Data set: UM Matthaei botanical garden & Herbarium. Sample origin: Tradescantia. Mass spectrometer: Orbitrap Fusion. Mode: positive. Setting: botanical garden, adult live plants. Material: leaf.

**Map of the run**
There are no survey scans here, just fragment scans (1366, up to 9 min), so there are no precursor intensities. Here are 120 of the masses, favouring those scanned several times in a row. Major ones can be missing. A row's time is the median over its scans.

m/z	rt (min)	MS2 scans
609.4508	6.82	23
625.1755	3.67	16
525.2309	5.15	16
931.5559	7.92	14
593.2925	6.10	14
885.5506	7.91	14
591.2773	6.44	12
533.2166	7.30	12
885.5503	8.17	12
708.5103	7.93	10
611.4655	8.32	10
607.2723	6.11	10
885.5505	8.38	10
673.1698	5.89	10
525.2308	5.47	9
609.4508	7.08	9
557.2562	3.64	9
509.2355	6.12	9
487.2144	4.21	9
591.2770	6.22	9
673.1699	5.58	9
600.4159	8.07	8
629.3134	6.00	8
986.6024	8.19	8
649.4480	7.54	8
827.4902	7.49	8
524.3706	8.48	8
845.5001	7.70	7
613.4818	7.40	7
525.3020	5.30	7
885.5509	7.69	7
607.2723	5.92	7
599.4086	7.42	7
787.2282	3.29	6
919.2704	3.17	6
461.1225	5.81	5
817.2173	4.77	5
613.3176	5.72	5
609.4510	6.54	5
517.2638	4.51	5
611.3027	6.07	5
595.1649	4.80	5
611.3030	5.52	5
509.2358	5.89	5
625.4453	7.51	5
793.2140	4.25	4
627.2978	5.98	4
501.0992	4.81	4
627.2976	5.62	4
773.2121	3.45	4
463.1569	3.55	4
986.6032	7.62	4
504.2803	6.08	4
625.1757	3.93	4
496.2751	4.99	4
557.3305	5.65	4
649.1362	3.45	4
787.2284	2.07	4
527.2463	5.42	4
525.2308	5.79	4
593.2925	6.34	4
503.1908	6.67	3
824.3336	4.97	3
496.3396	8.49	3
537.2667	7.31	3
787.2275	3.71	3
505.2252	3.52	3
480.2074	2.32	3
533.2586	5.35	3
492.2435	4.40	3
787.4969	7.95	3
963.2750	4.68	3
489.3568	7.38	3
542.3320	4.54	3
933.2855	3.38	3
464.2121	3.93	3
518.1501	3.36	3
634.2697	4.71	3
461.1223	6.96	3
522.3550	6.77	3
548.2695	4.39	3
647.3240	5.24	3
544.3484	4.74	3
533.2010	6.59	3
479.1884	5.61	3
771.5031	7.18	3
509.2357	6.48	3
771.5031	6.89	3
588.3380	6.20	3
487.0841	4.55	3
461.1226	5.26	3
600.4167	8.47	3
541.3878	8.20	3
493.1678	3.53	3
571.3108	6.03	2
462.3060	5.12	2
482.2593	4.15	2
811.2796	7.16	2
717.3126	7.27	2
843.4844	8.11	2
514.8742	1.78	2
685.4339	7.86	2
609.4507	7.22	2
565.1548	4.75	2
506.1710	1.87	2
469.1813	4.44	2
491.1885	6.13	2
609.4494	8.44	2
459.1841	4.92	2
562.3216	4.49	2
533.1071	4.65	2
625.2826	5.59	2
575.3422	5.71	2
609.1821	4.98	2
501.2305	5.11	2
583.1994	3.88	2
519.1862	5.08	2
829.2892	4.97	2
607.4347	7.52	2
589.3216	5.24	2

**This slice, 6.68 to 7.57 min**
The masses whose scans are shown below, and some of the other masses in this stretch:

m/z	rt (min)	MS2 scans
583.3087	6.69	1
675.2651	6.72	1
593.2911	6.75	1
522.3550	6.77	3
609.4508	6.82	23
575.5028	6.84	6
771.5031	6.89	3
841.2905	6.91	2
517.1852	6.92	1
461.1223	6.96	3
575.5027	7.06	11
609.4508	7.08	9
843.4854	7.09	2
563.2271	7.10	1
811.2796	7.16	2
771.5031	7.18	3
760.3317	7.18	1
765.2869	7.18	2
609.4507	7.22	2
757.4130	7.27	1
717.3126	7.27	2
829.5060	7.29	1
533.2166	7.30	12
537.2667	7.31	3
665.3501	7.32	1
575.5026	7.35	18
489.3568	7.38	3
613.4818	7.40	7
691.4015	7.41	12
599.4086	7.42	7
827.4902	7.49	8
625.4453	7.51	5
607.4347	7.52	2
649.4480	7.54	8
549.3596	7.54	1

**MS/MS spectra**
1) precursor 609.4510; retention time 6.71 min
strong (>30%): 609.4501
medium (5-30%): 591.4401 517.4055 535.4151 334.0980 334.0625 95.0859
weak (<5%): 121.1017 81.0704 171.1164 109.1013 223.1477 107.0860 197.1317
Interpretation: Tentative composition C39H61O5+. Confidence 0.73.
Peak formulas, by exact mass:
81.0704 C6H9+
95.0859 C7H11+
107.0860 C8H11+
109.1013 C8H13+
121.1017 C9H13+
171.1164 C13H15+
223.1477 C17H19+
517.4055 C36H53O2+ loss of C3H8O3
535.4151 C36H55O3+ loss of C3H6O2
609.4501 C39H61O5+ precursor

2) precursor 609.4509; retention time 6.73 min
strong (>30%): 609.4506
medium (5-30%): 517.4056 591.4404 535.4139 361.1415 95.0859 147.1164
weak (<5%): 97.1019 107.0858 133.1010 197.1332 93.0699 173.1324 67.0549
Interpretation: Tentative composition C39H61O5+. Confidence 0.83.
Peak formulas, by exact mass:
67.0549 C5H7+
93.0699 C7H9+
95.0859 C7H11+
97.1019 C7H13+
107.0858 C8H11+
133.1010 C10H13+
147.1164 C11H15+
173.1324 C13H17+
197.1332 C15H17+
517.4056 C36H53O2+ loss of C3H8O3
591.4404 C39H59O4+ loss of H2O
609.4506 C39H61O5+ precursor

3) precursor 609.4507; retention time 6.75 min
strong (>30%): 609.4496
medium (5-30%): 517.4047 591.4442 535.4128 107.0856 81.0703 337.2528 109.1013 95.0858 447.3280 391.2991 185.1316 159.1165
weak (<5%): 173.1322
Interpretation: Tentative composition C39H61O5+. Confidence 0.76.
Peak formulas, by exact mass:
81.0703 C6H9+
95.0858 C7H11+
107.0856 C8H11+
109.1013 C8H13+
159.1165 C12H15+
173.1322 C13H17+
337.2528 C24H33O+
517.4047 C36H53O2+ loss of C3H8O3
609.4496 C39H61O5+ precursor

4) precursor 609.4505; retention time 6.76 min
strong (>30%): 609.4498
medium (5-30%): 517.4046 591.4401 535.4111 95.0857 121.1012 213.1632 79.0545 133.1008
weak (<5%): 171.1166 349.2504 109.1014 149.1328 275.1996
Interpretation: Tentative composition C39H61O5+. Confidence 0.58.
Peak formulas, by exact mass:
79.0545 C6H7+
95.0857 C7H11+
109.1014 C8H13+
121.1012 C9H13+
133.1008 C10H13+
149.1328 C11H17+
171.1166 C13H15+
517.4046 C36H53O2+ loss of C3H8O3
609.4498 C39H61O5+ precursor

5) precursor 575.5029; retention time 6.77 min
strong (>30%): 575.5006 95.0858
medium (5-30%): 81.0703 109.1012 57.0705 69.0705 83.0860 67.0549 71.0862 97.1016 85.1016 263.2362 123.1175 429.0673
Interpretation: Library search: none. Tentative formulas, best first: C37H67O4+, score 0.79. Top candidate: [M+H]+ of C37H66O4. Assuming C37H67O4+: fragment formulas: 123.1175 C9H15+, 109.1012 C8H13+, 97.1016 C7H13+, 95.0858 C7H11+, 85.1016 C6H13+, 83.0860 C6H11+, 81.0703 C6H9+, 71.0862 C5H11+, 69.0705 C5H9+, 67.0549 C5H7+, 57.0705 C4H9+.

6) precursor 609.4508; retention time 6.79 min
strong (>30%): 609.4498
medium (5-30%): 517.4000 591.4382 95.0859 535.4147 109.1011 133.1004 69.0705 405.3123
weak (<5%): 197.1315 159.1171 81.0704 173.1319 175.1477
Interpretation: Tentative composition C39H61O5+.

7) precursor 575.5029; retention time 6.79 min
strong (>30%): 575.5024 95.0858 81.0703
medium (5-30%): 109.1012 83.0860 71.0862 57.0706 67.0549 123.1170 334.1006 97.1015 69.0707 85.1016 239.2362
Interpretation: C37H67O4+; most likely C37H68O5 as [M+H-H2O]+. No structure assigned. Confidence 0.73.
Peak formulas, by exact mass:
57.0706 C4H9+
67.0549 C5H7+
69.0707 C5H9+
71.0862 C5H11+
81.0703 C6H9+
83.0860 C6H11+
85.1016 C6H13+
95.0858 C7H11+
97.1015 C7H13+
109.1012 C8H13+
123.1170 C9H15+
575.5024 C37H67O4+ precursor

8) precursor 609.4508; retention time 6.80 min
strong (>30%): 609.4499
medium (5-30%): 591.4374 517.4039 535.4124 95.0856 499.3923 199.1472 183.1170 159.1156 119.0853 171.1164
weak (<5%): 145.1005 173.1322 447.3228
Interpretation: Tentative composition C39H61O5+. Confidence 0.79.
Peak formulas, by exact mass:
95.0856 C7H11+
119.0853 C9H11+
145.1005 C11H13+
171.1164 C13H15+
173.1322 C13H17+
183.1170 C14H15+
517.4039 C36H53O2+ loss of C3H8O3
609.4499 C39H61O5+ precursor

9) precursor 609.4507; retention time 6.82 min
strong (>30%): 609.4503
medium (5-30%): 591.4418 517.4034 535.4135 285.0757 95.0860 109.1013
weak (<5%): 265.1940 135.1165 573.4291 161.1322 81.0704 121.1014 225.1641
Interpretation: Tentative composition C39H61O5+. Confidence 0.86.
Peak formulas, by exact mass:
81.0704 C6H9+
95.0860 C7H11+
109.1013 C8H13+
121.1014 C9H13+
135.1165 C10H15+
161.1322 C12H17+
225.1641 C17H21+
285.0757 C16H13O5+
591.4418 C39H59O4+ loss of H2O
609.4503 C39H61O5+ precursor

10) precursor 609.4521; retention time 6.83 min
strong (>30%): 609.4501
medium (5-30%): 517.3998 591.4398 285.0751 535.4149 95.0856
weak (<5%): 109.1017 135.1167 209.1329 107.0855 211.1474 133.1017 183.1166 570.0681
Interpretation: Tentative composition C39H61O5+.

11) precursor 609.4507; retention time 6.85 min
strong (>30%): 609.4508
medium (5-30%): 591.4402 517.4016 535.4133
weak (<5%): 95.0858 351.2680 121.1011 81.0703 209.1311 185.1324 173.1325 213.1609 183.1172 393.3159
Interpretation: Tentative composition C39H61O5+. Confidence 0.79.
Peak formulas, by exact mass:
81.0703 C6H9+
95.0858 C7H11+
121.1011 C9H13+
173.1325 C13H17+
183.1172 C14H15+
185.1324 C14H17+
351.2680 C25H35O+
393.3159 C28H41O+
591.4402 C39H59O4+ loss of H2O
609.4508 C39H61O5+ precursor

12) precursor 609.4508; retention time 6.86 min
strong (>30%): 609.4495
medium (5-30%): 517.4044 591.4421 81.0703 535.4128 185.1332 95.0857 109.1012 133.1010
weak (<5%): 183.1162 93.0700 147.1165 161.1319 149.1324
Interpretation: Tentative composition C39H61O5+. Confidence 0.79.
Peak formulas, by exact mass:
81.0703 C6H9+
93.0700 C7H9+
95.0857 C7H11+
109.1012 C8H13+
133.1010 C10H13+
147.1165 C11H15+
149.1324 C11H17+
161.1319 C12H17+
183.1162 C14H15+
185.1332 C14H17+
517.4044 C36H53O2+ loss of C3H8O3
591.4421 C39H59O4+ loss of H2O
609.4495 C39H61O5+ precursor

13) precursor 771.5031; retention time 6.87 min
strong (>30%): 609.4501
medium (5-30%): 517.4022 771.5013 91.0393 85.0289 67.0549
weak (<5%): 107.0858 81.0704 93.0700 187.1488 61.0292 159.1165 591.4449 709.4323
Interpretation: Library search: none. No confident formula. Fragments with one fitting formula: 91.0393 C3H7O3+, 85.0289 C4H5O2+.

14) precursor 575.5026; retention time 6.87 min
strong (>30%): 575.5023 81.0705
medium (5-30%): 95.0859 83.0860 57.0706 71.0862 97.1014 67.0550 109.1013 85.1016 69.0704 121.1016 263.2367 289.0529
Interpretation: C37H67O4+; most likely C37H68O5 as [M+H-H2O]+. No structure assigned. Confidence 0.91.
Peak formulas, by exact mass:
57.0706 C4H9+
67.0550 C5H7+
69.0704 C5H9+
71.0862 C5H11+
81.0705 C6H9+
83.0860 C6H11+
85.1016 C6H13+
95.0859 C7H11+
97.1014 C7H13+
109.1013 C8H13+
121.1016 C9H13+
263.2367 C18H31O+
575.5023 C37H67O4+ precursor

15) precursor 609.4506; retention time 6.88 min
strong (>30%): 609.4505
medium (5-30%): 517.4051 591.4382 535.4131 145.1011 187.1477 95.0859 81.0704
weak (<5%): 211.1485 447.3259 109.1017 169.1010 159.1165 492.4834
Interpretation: Tentative composition C39H61O5+. Confidence 0.79.
Peak formulas, by exact mass:
81.0704 C6H9+
95.0859 C7H11+
109.1017 C8H13+
145.1011 C11H13+
159.1165 C12H15+
169.1010 C13H13+
187.1477 C14H19+
211.1485 C16H19+
447.3259 C31H43O2+ loss of C8H18O3
517.4051 C36H53O2+ loss of C3H8O3
609.4505 C39H61O5+ precursor

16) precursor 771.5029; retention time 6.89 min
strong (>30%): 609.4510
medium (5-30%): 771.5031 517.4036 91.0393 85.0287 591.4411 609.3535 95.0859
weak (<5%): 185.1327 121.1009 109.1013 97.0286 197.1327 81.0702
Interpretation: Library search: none. No confident formula. Neutral losses: C6H10O5 to 609.4510. Fragments with one fitting formula: 95.0859 C7H11+, 91.0393 C3H7O3+, 85.0287 C4H5O2+.

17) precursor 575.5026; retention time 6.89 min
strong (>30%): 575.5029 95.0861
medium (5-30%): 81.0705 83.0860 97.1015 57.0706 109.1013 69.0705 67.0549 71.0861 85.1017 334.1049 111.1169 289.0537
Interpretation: C37H67O4+; most likely C37H68O5 as [M+H-H2O]+. No structure assigned. Confidence 0.74.
Peak formulas, by exact mass:
57.0706 C4H9+
67.0549 C5H7+
69.0705 C5H9+
71.0861 C5H11+
81.0705 C6H9+
83.0860 C6H11+
85.1017 C6H13+
95.0861 C7H11+
97.1015 C7H13+
109.1013 C8H13+
111.1169 C8H15+
575.5029 C37H67O4+ precursor

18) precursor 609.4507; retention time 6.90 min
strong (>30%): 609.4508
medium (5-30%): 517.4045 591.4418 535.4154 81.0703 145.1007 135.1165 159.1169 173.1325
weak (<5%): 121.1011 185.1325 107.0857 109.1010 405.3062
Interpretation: Tentative composition C39H61O5+. Confidence 0.79.
Peak formulas, by exact mass:
81.0703 C6H9+
107.0857 C8H11+
109.1010 C8H13+
121.1011 C9H13+
135.1165 C10H15+
145.1007 C11H13+
159.1169 C12H15+
173.1325 C13H17+
185.1325 C14H17+
517.4045 C36H53O2+ loss of C3H8O3
535.4154 C36H55O3+ loss of C3H6O2
591.4418 C39H59O4+ loss of H2O
609.4508 C39H61O5+ precursor

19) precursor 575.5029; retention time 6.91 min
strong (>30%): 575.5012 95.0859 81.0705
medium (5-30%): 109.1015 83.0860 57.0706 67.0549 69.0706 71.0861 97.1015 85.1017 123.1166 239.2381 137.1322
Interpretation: C37H67O4+; most likely C37H68O5 as [M+H-H2O]+. No structure assigned. Confidence 0.74.
Peak formulas, by exact mass:
57.0706 C4H9+
67.0549 C5H7+
69.0706 C5H9+
71.0861 C5H11+
81.0705 C6H9+
83.0860 C6H11+
85.1017 C6H13+
95.0859 C7H11+
97.1015 C7H13+
109.1015 C8H13+
123.1166 C9H15+
137.1322 C10H17+
239.2381 C16H31O+
575.5012 C37H67O4+ precursor

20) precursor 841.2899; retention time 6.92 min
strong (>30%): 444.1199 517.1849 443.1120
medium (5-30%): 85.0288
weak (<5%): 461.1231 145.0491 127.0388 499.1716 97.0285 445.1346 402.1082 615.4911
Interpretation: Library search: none. No confident formula. Neutral losses: C12H20O10 to 517.1849. Fragments with one fitting formula: 85.0288 C4H5O2+.

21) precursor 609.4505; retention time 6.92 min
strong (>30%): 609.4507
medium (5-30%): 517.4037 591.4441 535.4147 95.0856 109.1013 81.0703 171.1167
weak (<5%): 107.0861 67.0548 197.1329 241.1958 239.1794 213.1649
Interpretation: Tentative composition C39H61O5+. Confidence 0.79.
Peak formulas, by exact mass:
67.0548 C5H7+
81.0703 C6H9+
95.0856 C7H11+
107.0861 C8H11+
109.1013 C8H13+
171.1167 C13H15+
197.1329 C15H17+
213.1649 C16H21+
239.1794 C18H23+
241.1958 C18H25+
517.4037 C36H53O2+ loss of C3H8O3
535.4147 C36H55O3+ loss of C3H6O2
609.4507 C39H61O5+ precursor

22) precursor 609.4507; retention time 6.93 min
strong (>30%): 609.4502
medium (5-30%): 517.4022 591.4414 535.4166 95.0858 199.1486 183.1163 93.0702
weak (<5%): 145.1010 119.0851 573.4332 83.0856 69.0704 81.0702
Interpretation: Tentative composition C39H61O5+. Confidence 0.79.
Peak formulas, by exact mass:
69.0704 C5H9+
81.0702 C6H9+
83.0856 C6H11+
93.0702 C7H9+
95.0858 C7H11+
119.0851 C9H11+
145.1010 C11H13+
183.1163 C14H15+
199.1486 C15H19+
535.4166 C36H55O3+ loss of C3H6O2
591.4414 C39H59O4+ loss of H2O
609.4502 C39H61O5+ precursor

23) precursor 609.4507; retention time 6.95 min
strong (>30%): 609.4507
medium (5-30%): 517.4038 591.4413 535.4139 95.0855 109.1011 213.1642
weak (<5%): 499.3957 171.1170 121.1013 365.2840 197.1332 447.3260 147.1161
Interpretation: Tentative composition C39H61O5+. Confidence 0.79.
Peak formulas, by exact mass:
95.0855 C7H11+
109.1011 C8H13+
121.1013 C9H13+
147.1161 C11H15+
171.1170 C13H15+
197.1332 C15H17+
213.1642 C16H21+
365.2840 C26H37O+
447.3260 C31H43O2+ loss of C8H18O3
499.3957 C36H51O+
517.4038 C36H53O2+ loss of C3H8O3
591.4413 C39H59O4+ loss of H2O
609.4507 C39H61O5+ precursor

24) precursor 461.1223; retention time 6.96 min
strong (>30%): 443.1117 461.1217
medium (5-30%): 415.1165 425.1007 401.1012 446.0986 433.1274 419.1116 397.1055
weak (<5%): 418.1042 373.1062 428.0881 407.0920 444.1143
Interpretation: C26H21O8+; most likely C26H20O8 as [M+H]+. No structure assigned.

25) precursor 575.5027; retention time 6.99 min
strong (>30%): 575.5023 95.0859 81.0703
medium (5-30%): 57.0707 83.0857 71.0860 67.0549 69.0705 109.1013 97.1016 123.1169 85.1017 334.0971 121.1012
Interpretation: C37H67O4+; most likely C37H68O5 as [M+H-H2O]+. No structure assigned. Confidence 0.91.
Peak formulas, by exact mass:
57.0707 C4H9+
67.0549 C5H7+
69.0705 C5H9+
71.0860 C5H11+
81.0703 C6H9+
83.0857 C6H11+
85.1017 C6H13+
95.0859 C7H11+
97.1016 C7H13+
109.1013 C8H13+
121.1012 C9H13+
123.1169 C9H15+
575.5023 C37H67O4+ precursor

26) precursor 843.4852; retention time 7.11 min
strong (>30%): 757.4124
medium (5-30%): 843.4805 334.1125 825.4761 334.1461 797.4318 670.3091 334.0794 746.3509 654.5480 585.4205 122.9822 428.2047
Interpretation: Tentative composition C42H71N2O15+. Another ion of the same compound would help confirm this. Confidence 0.56.
Peak formulas, by exact mass:
585.4205 C29H61O11+
670.3091 C32H48NO14+ loss of C10H23NO
757.4124 C37H61N2O14+ loss of C5H10O
797.4318 C41H65O15+ loss of CH6N2
825.4761 C42H69N2O14+ loss of H2O
843.4805 C42H71N2O15+ precursor

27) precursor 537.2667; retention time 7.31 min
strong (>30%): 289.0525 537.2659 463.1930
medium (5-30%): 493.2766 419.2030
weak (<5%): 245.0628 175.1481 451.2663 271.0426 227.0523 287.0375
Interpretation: C26H42NaO10+; most likely C26H42O10 as [M+Na]+. No structure assigned.

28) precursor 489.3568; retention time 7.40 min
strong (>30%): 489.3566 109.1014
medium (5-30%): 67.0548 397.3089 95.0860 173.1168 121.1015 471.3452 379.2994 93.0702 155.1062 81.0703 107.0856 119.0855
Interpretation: The ion is C30H49O5+. Confidence 0.99.
Peak formulas, by exact mass:
67.0548 C5H7+
81.0703 C6H9+
93.0702 C7H9+
95.0860 C7H11+
107.0856 C8H11+
109.1014 C8H13+
119.0855 C9H11+
121.1015 C9H13+
155.1062 C9H15O2+
173.1168 C9H17O3+
379.2994 C27H39O+
489.3566 C30H49O5+ precursor

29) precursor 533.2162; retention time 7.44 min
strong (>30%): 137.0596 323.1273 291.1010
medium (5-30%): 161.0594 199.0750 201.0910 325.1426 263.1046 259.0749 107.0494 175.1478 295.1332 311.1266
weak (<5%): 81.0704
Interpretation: Tentative composition C31H33O8+.

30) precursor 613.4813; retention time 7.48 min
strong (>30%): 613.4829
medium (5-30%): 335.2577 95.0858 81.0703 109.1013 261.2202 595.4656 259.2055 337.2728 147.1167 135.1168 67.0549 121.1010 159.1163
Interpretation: The ion is C39H65O5+. Confidence 1.00.
Peak formulas, by exact mass:
67.0549 C5H7+
81.0703 C6H9+
95.0858 C7H11+
109.1013 C8H13+
121.1010 C9H13+
135.1168 C10H15+
147.1167 C11H15+
159.1163 C12H15+
259.2055 C18H27O+
613.4829 C39H65O5+ precursor

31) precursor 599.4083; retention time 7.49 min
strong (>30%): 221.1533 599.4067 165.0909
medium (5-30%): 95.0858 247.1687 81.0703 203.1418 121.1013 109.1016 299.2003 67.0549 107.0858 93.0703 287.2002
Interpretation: Tentative composition C40H55O4+. Confidence 0.81.
Peak formulas, by exact mass:
67.0549 C5H7+
81.0703 C6H9+
93.0703 C7H9+
95.0858 C7H11+
107.0858 C8H11+
109.1016 C8H13+
121.1013 C9H13+
165.0909 C10H13O2+
221.1533 C14H21O2+
287.2002 C19H27O2+
299.2003 C20H27O2+
599.4067 C40H55O4+ precursor

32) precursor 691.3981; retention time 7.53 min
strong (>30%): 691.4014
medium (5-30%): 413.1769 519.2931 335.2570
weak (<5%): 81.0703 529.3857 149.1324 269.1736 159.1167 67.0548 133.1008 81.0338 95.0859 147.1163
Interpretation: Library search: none. No confident formula. Fragments with one fitting formula: 149.1324 C11H17+, 95.0859 C7H11+, 81.0703 C6H9+, 81.0338 C5H5O+.

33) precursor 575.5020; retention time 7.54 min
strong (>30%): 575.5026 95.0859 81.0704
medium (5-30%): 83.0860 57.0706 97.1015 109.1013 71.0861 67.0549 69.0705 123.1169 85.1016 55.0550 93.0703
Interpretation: C37H67O4+; most likely C37H68O5 as [M+H-H2O]+. No structure assigned. Confidence 0.95. Likely class: Glycerolipids.
Peak formulas, by exact mass:
55.0550 C4H7+
57.0706 C4H9+
67.0549 C5H7+
69.0705 C5H9+
71.0861 C5H11+
81.0704 C6H9+
83.0860 C6H11+
85.1016 C6H13+
93.0703 C7H9+
95.0859 C7H11+
97.1015 C7H13+
109.1013 C8H13+
123.1169 C9H15+
575.5026 C37H67O4+ precursor

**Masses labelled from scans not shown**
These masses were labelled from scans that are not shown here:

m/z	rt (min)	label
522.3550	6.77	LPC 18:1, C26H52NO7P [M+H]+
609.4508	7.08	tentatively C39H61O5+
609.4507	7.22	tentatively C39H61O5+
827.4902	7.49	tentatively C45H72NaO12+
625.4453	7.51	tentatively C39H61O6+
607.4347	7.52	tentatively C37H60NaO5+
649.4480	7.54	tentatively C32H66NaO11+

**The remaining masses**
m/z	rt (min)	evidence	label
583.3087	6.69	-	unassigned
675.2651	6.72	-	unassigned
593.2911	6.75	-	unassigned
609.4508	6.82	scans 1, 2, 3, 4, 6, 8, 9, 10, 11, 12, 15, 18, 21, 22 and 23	tentatively C39H61O5+
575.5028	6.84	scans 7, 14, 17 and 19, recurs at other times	probably C37H68O5 [M+H-H2O]+ (perhaps background, or a peak's tail)
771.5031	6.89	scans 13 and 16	unassigned
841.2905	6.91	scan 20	unassigned
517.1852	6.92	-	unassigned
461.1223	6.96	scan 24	probably C26H20O8 [M+H]+
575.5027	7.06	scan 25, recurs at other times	probably C37H68O5 [M+H-H2O]+ (perhaps background, or a peak's tail)
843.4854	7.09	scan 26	tentatively C42H71N2O15+
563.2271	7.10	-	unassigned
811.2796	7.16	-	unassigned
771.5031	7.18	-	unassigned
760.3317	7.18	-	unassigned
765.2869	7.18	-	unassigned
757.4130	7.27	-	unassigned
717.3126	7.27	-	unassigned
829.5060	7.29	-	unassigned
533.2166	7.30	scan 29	tentatively C31H33O8+
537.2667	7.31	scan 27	probably C26H42O10 [M+Na]+
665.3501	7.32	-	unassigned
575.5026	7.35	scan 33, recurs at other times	probably C37H68O5 [M+H-H2O]+ (perhaps background, or a peak's tail)
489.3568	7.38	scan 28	C30H49O5+
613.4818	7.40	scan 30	C39H65O5+
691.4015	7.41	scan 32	unassigned
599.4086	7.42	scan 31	tentatively C40H55O4+
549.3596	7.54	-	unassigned